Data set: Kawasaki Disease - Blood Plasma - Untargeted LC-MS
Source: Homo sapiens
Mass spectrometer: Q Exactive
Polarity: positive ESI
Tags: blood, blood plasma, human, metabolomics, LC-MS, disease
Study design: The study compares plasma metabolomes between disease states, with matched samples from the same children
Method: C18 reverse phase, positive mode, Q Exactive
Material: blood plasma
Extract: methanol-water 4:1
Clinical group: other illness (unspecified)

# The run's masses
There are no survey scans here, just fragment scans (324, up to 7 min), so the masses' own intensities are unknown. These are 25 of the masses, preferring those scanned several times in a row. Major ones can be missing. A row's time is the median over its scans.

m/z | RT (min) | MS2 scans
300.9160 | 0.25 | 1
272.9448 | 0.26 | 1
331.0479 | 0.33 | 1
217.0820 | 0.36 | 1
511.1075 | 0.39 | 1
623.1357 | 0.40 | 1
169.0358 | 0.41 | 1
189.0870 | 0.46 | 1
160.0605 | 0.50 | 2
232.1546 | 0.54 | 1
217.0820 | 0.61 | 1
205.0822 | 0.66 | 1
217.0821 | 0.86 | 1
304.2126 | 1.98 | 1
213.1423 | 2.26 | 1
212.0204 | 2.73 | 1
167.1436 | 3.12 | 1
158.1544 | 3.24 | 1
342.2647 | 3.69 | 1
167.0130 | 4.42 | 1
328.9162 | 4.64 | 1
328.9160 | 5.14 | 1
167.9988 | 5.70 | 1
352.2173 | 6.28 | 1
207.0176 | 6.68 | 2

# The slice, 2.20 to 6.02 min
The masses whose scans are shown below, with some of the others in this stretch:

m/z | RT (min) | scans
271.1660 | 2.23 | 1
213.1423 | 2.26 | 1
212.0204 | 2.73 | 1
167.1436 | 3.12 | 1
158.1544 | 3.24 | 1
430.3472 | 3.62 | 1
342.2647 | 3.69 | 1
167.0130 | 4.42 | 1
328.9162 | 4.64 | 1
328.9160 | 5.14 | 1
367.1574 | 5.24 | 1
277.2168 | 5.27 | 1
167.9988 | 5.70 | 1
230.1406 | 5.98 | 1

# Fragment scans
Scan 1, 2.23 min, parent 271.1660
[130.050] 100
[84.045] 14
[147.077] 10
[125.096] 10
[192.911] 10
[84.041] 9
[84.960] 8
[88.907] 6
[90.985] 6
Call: C13H23N2O4+; most likely C13H22N2O4 as [M+H]+. No structure assigned. (p = 0.89). Class: Carboxylic acids and derivatives.
Fragment ions:
84.045 C4H6NO+
125.096 C8H13O+
130.050 C5H8NO3+
147.077 C5H11N2O3+

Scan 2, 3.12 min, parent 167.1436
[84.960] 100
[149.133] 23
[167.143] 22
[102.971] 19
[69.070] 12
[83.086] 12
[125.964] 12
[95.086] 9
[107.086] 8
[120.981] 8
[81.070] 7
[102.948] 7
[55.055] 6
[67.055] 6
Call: Ion formula C11H19O+; adduct and structure open. Some main peaks are unassigned, so the spectrum may be mixed.

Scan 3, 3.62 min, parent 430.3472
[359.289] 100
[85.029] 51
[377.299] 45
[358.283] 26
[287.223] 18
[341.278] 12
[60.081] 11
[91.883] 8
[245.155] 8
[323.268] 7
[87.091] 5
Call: Small ions: 87.091 C4H11N2+, 85.029 C4H5O2+, 60.081 C3H10N+. Commonly read as 85.029 (the acylcarnitine marker), though other structures fit. No confident formula. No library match.

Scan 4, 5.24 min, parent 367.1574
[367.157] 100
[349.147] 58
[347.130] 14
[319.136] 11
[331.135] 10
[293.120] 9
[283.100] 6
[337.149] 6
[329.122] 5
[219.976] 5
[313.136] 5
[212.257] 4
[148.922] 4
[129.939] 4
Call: Precursor loses H2O to 349.147, 2 H2O to 331.135. Ranked ion formulas (unconfirmed): C19H27O5S+, score 0.25. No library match.

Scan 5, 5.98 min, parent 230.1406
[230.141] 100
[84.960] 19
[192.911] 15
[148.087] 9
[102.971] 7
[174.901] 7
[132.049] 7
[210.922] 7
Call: Tentative composition C12H16N5+.

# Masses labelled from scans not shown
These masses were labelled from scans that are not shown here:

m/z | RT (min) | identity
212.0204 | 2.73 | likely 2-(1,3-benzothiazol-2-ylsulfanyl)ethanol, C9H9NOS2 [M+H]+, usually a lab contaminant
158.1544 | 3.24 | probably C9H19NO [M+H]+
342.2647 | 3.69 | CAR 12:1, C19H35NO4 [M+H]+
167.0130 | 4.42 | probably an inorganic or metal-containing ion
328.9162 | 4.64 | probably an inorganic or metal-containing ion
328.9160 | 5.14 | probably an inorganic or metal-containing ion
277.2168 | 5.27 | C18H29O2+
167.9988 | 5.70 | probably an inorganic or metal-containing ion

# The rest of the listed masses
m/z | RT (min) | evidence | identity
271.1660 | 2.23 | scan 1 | probably C13H22N2O4 [M+H]+
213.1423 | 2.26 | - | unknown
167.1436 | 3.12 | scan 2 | probably C11H19O+ (the spectrum may be mixed)
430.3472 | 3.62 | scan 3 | unknown
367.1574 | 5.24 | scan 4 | unknown
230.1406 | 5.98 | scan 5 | tentatively C12H16N5+